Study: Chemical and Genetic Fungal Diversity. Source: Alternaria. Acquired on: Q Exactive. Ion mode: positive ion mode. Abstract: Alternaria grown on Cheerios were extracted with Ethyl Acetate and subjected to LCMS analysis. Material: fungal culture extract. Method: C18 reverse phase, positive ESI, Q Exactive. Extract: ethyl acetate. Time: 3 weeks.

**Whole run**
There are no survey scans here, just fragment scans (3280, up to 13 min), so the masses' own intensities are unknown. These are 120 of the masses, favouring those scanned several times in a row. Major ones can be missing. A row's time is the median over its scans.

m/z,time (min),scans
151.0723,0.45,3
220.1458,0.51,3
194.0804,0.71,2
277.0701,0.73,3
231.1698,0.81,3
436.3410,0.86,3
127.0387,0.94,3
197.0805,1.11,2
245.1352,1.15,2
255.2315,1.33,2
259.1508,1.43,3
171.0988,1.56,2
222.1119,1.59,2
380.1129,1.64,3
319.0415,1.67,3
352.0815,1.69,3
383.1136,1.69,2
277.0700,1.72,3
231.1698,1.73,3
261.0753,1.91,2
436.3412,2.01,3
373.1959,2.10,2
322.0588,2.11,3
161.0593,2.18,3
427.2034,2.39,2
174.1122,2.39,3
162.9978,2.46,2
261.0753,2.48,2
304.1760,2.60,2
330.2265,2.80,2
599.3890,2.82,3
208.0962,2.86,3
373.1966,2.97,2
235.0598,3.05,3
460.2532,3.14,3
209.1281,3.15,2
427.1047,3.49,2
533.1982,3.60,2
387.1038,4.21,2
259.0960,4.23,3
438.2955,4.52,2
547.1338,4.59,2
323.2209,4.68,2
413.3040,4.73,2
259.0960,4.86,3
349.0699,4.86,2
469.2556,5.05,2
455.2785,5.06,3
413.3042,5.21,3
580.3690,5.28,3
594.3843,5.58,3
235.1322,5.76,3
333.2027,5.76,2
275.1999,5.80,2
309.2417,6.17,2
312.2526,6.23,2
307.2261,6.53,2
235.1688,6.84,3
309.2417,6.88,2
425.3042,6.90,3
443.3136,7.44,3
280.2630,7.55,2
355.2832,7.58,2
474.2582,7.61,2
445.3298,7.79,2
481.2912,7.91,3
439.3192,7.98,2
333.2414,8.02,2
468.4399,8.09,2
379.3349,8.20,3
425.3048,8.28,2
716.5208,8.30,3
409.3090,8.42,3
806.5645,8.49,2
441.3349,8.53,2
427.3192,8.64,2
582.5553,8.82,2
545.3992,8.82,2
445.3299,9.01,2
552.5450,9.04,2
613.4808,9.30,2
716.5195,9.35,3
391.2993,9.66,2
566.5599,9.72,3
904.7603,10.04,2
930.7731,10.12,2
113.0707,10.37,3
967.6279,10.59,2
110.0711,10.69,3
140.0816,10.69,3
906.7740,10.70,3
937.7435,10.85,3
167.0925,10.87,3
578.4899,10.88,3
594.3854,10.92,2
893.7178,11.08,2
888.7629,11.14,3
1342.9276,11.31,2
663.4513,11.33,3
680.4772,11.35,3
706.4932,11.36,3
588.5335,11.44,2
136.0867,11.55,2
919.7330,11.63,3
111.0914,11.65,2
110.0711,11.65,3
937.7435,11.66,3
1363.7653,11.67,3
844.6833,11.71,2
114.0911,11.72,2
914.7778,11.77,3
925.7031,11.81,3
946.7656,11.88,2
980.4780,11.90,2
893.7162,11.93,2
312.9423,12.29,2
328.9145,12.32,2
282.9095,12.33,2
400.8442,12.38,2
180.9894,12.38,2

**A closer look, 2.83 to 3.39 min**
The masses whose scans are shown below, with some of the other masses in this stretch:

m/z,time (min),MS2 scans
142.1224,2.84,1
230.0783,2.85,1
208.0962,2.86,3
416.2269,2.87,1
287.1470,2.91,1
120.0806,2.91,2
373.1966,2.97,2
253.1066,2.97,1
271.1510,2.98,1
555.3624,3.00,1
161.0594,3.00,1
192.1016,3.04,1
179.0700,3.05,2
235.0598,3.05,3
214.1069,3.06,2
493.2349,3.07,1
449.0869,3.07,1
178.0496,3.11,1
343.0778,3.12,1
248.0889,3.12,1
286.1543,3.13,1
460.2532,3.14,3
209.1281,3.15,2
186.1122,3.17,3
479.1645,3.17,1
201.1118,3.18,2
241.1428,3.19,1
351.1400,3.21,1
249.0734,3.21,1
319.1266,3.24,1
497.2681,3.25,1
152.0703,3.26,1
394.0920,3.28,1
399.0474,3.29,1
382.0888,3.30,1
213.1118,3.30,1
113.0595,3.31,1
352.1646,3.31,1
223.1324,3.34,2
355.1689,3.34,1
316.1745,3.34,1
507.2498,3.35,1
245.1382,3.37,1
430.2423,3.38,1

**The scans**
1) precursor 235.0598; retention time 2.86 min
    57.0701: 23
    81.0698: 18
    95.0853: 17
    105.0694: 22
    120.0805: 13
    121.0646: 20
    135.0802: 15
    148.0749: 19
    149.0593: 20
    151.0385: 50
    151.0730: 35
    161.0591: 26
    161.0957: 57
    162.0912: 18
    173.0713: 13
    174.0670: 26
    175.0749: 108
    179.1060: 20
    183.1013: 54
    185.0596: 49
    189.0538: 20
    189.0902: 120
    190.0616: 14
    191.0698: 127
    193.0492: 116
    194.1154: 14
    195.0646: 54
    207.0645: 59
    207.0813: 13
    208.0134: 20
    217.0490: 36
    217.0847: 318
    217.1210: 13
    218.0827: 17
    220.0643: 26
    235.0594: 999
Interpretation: C12H11O5+; most likely C12H10O5 as [M+H]+. No structure assigned.

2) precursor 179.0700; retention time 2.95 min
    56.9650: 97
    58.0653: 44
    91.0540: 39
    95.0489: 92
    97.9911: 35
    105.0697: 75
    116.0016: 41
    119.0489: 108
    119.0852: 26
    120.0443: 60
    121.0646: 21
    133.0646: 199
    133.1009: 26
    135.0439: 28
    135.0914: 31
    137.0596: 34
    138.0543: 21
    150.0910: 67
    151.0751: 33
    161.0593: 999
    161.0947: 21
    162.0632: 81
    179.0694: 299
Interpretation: C10H11O3+; most likely C10H10O3 as [M+H]+. No structure assigned. Estimated probability 0.91.
Peaks: 95.0489 C6H7O+ (loss of C4H4O2) | 105.0697 C8H9+ (loss of C2H2O3) | 119.0489 C8H7O+ (loss of C2H4O2) | 133.0646 C9H9O+ (loss of CH2O2) | 161.0593 C10H9O2+ (loss of H2O) | 179.0694 precursor

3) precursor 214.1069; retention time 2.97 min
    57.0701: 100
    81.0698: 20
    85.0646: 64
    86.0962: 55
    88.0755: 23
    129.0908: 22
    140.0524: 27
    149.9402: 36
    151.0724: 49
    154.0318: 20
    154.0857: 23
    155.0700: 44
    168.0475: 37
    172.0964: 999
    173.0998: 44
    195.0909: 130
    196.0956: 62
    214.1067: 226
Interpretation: The ion is C10H16NO4+. Estimated probability 1.00.
Peaks: 57.0701 C4H9+ | 85.0646 C5H9O+ | 86.0962 C5H12N+ | 155.0700 C8H11O3+ (loss of C2H5NO) | 172.0964 C8H14NO3+ (loss of C2H2O) | 214.1067 precursor

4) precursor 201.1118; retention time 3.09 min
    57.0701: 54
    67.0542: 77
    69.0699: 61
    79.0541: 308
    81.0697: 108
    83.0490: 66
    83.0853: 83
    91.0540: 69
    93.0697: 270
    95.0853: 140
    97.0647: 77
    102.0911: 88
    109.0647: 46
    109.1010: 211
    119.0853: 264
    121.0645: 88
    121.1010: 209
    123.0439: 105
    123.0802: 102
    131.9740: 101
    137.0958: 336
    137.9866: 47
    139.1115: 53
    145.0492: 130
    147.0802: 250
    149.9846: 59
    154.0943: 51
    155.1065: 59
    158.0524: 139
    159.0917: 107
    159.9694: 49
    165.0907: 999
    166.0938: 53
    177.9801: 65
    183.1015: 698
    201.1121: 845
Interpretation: The ion is C10H17O4+. Estimated probability 1.00.
Peaks: 57.0701 C4H9+ | 67.0542 C5H7+ | 69.0699 C5H9+ | 79.0541 C6H7+ | 81.0697 C6H9+ | 83.0490 C5H7O+ | 83.0853 C6H11+ | 91.0540 C7H7+ | 93.0697 C7H9+ | 95.0853 C7H11+ | 97.0647 C6H9O+ | 109.0647 C7H9O+ (loss of C3H8O3) | 109.1010 C8H13+ (loss of C2H4O4) | 119.0853 C9H11+ | 121.0645 C8H9O+ | 123.0439 C7H7O2+ | 123.0802 C8H11O+ (loss of C2H6O3) | 137.0958 C9H13O+ (loss of CH2O2 + H2O) | 139.1115 C9H15O+ (loss of CH2O3) | 145.0492 C6H9O4+ (loss of C4H8) | 147.0802 C10H11O+ (loss of 3 H2O) | 155.1065 C9H15O2+ (loss of CH2O2) | 165.0907 C10H13O2+ (loss of 2 H2O) | 183.1015 C10H15O3+ (loss of H2O) | 201.1121 precursor

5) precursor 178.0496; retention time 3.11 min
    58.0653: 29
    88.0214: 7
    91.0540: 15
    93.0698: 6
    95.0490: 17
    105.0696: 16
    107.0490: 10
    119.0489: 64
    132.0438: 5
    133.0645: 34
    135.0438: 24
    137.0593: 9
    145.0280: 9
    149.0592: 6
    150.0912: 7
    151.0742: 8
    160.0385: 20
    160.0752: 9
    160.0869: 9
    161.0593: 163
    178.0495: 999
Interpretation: Best ion formula, uncertain: C9H8NO3+. May be an in-source fragment.

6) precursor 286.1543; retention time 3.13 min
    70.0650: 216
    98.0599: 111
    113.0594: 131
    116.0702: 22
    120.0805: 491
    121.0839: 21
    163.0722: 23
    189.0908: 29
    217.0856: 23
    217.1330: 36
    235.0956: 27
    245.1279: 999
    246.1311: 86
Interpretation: Best ion formula, uncertain: C16H20N3O2+. Estimated probability 0.79.
Peaks: 70.0650 C4H8N+ | 98.0599 C5H8NO+ | 113.0594 C6H9O2+ | 120.0805 C8H10N+ | 245.1279 C14H17N2O2+ (loss of C2H3N)

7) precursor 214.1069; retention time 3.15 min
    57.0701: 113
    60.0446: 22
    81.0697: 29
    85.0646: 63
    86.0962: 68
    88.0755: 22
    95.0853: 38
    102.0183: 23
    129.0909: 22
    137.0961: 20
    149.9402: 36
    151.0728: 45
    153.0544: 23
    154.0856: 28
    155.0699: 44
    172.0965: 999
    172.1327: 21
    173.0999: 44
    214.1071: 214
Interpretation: The ion is C10H16NO4+. Estimated probability 1.00.
Peaks: 57.0701 C4H9+ | 85.0646 C5H9O+ | 86.0962 C5H12N+ | 155.0699 C8H11O3+ (loss of C2H5NO) | 172.0965 C8H14NO3+ (loss of C2H2O) | 214.1071 precursor

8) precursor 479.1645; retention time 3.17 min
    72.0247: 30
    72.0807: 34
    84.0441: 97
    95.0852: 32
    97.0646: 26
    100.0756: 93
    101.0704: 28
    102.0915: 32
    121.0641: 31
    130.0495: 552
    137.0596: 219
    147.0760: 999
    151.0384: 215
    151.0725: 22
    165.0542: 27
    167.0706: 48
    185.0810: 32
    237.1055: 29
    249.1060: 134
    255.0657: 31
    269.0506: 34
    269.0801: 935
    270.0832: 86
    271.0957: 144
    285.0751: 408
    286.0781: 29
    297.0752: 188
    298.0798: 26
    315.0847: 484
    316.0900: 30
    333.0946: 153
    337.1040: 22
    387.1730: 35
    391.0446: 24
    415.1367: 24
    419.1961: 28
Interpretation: Best ion formula, uncertain: C22H27N2O10+. Estimated probability 0.51.
Peaks: 84.0441 C4H6NO+ | 100.0756 C5H10NO+ | 130.0495 C5H8NO3+ | 137.0596 C8H9O2+ | 147.0760 C5H11N2O3+ | 151.0384 C8H7O3+ | 167.0706 C9H11O3+ | 269.0801 C16H13O4+ | 271.0957 C16H15O4+ | 285.0751 C16H13O5+ | 297.0752 C17H13O5+ | 315.0847 C17H15O6+

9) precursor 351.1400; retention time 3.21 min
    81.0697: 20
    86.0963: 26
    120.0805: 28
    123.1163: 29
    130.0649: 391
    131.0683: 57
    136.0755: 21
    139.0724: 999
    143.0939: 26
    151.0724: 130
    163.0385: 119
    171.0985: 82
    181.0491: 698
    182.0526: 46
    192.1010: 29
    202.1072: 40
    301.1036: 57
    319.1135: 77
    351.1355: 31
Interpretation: Fragments with one fitting formula: 130.0649 C9H8N+. Possible markers: 130.0649 (indole methylene). No confident formula. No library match.

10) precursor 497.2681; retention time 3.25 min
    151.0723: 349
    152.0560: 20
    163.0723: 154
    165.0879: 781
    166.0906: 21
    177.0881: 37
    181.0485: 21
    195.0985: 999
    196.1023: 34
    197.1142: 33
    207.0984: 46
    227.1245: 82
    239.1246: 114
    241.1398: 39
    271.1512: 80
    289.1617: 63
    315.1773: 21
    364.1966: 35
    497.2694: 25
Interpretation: No confident formula. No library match.

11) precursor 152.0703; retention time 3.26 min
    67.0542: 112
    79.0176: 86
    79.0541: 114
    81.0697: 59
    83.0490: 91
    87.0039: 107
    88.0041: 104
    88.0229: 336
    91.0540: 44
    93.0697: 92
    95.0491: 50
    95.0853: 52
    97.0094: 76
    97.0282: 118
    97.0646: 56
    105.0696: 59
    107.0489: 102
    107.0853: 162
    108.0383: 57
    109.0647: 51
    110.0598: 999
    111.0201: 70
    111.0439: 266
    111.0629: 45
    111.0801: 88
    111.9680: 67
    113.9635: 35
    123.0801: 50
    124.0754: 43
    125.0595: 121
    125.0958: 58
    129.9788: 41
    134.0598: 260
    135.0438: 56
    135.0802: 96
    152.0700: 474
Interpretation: C8H10NO2+; most likely C8H9NO2 as [M+H]+. No structure assigned. Estimated probability 0.87.
Peaks: 67.0542 C5H7+ (loss of C3H3NO2) | 79.0176 C5H3O+ (loss of C3H7NO) | 79.0541 C6H7+ (loss of C2H3NO2) | 81.0697 C6H9+ (loss of C2HNO2) | 83.0490 C5H7O+ (loss of C3H3NO) | 91.0540 C7H7+ (loss of CH3NO2) | 93.0697 C7H9+ (loss of CHNO2) | 95.0491 C6H7O+ (loss of C2H3NO) | 97.0282 C5H5O2+ (loss of C3H5N) | 97.0646 C6H9O+ (loss of C2HNO) | 107.0489 C7H7O+ (loss of CH3NO) | 109.0647 C7H9O+ (loss of HNCO) | 110.0598 C6H8NO+ (loss of C2H2O) | 111.0439 C6H7O2+ (loss of C2H3N) | 124.0754 C7H10NO+ (loss of CO) | 125.0595 C7H9O2+ (loss of HCN) | 134.0598 C8H8NO+ (loss of H2O) | 135.0438 C8H7O2+ (loss of NH3) | 152.0700 precursor
Ranked candidates for C8H9NO2 [M+H]+: Acetaminophen, CC(=O)Nc1ccc(O)cc1, p=0.27 | 2-Acetamidophenol, CC(=O)Nc1ccccc1O, p=0.06 | none of these, p=0.67

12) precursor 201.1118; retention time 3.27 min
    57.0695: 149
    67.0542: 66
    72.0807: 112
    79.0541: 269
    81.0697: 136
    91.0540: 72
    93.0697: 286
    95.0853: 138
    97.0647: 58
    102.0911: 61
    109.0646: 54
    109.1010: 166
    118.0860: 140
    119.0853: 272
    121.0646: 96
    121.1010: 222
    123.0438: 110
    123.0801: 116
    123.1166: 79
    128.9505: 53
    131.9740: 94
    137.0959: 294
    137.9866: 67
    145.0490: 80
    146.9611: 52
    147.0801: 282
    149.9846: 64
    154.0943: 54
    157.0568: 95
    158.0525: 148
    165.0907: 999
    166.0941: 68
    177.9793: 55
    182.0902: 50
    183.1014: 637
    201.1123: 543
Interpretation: The ion is C10H17O4+. Estimated probability 1.00.
Peaks: 57.0695 C4H9+ | 67.0542 C5H7+ | 79.0541 C6H7+ | 81.0697 C6H9+ | 91.0540 C7H7+ | 93.0697 C7H9+ | 95.0853 C7H11+ | 97.0647 C6H9O+ | 109.0646 C7H9O+ (loss of C3H8O3) | 109.1010 C8H13+ (loss of C2H4O4) | 119.0853 C9H11+ | 121.0646 C8H9O+ | 123.0438 C7H7O2+ | 123.0801 C8H11O+ (loss of C2H6O3) | 123.1166 C9H15+ (loss of CH2O4) | 137.0959 C9H13O+ (loss of CH2O2 + H2O) | 145.0490 C6H9O4+ (loss of C4H8) | 147.0801 C10H11O+ (loss of 3 H2O) | 165.0907 C10H13O2+ (loss of 2 H2O) | 183.1014 C10H15O3+ (loss of H2O) | 201.1123 precursor

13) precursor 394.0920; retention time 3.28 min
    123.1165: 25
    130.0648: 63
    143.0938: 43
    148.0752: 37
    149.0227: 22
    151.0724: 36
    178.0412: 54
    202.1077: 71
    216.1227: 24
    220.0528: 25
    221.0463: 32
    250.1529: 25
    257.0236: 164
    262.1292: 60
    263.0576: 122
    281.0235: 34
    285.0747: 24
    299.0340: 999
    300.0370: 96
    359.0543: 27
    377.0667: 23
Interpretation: C15H22Cl2N3O5+; most likely C15H18Cl2N2O5 as [M+NH4]+. No structure assigned. Estimated probability 0.81.
Peaks: 130.0648 C9H8N+ | 178.0412 C10H9ClN+ | 202.1077 C9H16NO4+ | 257.0236 C11H11Cl2N2O+ | 263.0576 C13H12ClN2O2+ | 299.0340 C13H13Cl2N2O2+
Ranked candidates for C15H18Cl2N2O5 [M+NH4]+: CC(=O)Nc1ccc(C(O)C(COC(C)=O)NC(=O)C(Cl)Cl)cc1 (in silico), p=0.20 | none of these, p=0.80

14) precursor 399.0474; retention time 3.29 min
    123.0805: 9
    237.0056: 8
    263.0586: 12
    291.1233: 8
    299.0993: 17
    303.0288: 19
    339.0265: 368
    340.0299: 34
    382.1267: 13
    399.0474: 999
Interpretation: Elutes with scan 13, and the two masses fit one molecule, C15H18Cl2N2O5, as [M+NH4]+ there and [M+Na]+ here. That would make the ion C15H18Cl2N2NaO5+.
Peaks: 299.0993 C14H16N2NaO4+ (loss of CH2Cl2O) | 303.0288 C12H13Cl2N2O3+ (loss of C3H5NaO2) | 339.0265 C13H14Cl2N2NaO3+ (loss of C2H4O2) | 399.0474 precursor

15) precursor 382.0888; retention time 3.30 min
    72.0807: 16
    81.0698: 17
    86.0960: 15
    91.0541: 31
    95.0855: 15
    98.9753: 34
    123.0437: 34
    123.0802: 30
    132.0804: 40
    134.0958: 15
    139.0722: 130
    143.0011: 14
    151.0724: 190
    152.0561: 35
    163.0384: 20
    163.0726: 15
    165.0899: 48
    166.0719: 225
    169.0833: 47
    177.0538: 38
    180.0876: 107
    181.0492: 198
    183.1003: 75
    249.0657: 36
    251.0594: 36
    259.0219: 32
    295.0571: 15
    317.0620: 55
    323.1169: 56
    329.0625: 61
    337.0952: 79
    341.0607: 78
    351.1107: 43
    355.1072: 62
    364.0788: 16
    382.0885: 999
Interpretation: Fragments with one fitting formula: 166.0719 C6H8N5O+, 134.0958 C9H12N+, 132.0804 C9H10N+, 123.0802 C8H11O+, 123.0437 C7H7O2+, 95.0855 C7H11+, 91.0541 C7H7+, 86.0960 C5H12N+, 81.0698 C6H9+, 72.0807 C4H10N+. No confident formula. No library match.

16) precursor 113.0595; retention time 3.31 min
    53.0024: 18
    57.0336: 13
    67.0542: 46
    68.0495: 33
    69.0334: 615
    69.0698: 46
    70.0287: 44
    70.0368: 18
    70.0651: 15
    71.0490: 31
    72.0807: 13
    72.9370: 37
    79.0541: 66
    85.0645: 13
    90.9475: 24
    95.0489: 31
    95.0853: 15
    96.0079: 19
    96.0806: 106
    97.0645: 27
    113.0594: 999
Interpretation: The ion is C6H9O2+. Estimated probability 1.00.
Peaks: 67.0542 C5H7+ (loss of CH2O2) | 69.0334 C4H5O+ (loss of C2H4O) | 69.0698 C5H9+ (loss of CO2) | 71.0490 C4H7O+ (loss of C2H2O) | 95.0489 C6H7O+ (loss of H2O) | 113.0594 precursor
Ranked candidates for C6H10O3 [M+H-H2O]+: (Hydroxyethyl)methacrylate, C=C(C)C(=O)OCCO, p=0.39 | none of these, p=0.61

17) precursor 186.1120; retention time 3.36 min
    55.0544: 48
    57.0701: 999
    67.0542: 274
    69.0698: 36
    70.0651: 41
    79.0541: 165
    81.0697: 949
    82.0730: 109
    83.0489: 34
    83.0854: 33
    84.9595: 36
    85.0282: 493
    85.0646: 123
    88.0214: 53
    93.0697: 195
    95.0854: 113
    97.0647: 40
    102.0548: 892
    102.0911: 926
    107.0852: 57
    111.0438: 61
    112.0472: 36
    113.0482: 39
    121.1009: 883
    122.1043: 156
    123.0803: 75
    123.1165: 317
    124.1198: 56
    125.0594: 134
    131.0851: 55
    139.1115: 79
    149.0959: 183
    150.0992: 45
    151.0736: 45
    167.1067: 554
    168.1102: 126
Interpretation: C9H16NO3+; most likely C9H15NO3 as [M+H]+. No structure assigned. Estimated probability 0.82.
Peaks: 55.0544 C4H7+ | 57.0701 C4H9+ | 67.0542 C5H7+ | 70.0651 C4H8N+ | 79.0541 C6H7+ | 81.0697 C6H9+ | 85.0282 C4H5O2+ | 85.0646 C5H9O+ | 93.0697 C7H9+ (loss of C2H7NO3) | 95.0854 C7H11+ (loss of C2H5NO3) | 102.0548 C4H8NO2+ (loss of C5H8O) | 102.0911 C5H12NO+ (loss of C4H4O2) | 107.0852 C8H11+ (loss of CH5NO3) | 111.0438 C6H7O2+ (loss of C3H9NO) | 123.0803 C8H11O+ (loss of CH5NO2) | 125.0594 C7H9O2+ (loss of C2H7NO)
Ranked candidates for C9H15NO3 [M+H]+: CC(=O)CC(=O)NC(=O)CC(C)C (in silico), p=0.07 | 2-methyl-N-(3-oxobutanoyl)butanamide, CCC(C)C(=O)NC(=O)CC(C)=O, p=0.06 | N-(3-oxobutanoyl)pentanamide, CCCCC(=O)NC(=O)CC(C)=O, p=0.04 | none of these, p=0.83

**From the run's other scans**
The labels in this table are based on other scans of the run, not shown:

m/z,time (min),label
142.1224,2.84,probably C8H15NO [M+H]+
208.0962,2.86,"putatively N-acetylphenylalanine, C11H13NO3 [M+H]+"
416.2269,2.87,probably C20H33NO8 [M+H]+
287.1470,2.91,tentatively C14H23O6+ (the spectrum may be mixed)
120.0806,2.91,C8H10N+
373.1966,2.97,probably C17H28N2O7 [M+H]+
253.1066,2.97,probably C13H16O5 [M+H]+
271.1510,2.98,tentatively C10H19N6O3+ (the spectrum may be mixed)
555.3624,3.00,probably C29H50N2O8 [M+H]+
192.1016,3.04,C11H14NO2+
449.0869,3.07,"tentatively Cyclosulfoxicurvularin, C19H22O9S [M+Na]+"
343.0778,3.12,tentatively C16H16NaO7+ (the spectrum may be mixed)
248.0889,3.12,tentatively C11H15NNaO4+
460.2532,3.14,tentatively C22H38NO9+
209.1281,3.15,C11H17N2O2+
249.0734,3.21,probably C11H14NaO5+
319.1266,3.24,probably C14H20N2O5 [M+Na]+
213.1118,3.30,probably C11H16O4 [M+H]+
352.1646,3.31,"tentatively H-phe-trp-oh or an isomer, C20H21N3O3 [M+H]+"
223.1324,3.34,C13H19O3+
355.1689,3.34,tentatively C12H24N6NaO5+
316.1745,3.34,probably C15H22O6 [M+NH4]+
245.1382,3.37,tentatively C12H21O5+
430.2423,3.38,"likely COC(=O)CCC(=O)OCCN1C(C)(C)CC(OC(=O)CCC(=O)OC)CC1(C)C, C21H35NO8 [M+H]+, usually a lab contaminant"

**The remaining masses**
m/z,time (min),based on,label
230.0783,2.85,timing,probably [M+Na]+ of the molecule that gives 208.0962 (putatively N-acetylphenylalanine)
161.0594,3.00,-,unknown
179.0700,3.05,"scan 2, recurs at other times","probably C10H10O3 [M+H]+ (perhaps background, or a peak's tail)"
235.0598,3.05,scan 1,probably C12H10O5 [M+H]+
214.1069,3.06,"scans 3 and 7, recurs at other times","C10H16NO4+ (perhaps background, or a peak's tail)"
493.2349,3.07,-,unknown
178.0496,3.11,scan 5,tentatively C9H8NO3+
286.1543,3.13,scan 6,tentatively C16H20N3O2+
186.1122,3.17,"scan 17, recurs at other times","probably C9H15NO3 [M+H]+ (perhaps background, or a peak's tail)"
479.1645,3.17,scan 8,tentatively C22H27N2O10+
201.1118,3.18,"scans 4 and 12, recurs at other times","C10H17O4+ (perhaps background, or a peak's tail)"
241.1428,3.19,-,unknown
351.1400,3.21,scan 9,unknown
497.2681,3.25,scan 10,unknown
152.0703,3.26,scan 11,probably C8H9NO2 [M+H]+
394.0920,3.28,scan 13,probably C15H18Cl2N2O5 [M+NH4]+
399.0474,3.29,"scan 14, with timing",probably [M+Na]+ of the molecule that gives 394.0920 (C15H18Cl2N2O5)
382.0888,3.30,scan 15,unknown
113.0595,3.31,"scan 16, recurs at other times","C6H9O2+ (perhaps background, or a peak's tail)"
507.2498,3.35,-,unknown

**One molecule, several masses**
- At 2.86 min, 2 masses probably come from one molecule, putatively N-acetylphenylalanine (C11H13NO3): 208.0962 [M+H]+ and 230.0783 [M+Na]+.
- At 3.28 min, 2 masses probably come from one molecule, C15H18Cl2N2O5: 394.0920 [M+NH4]+ and 399.0474 [M+Na]+.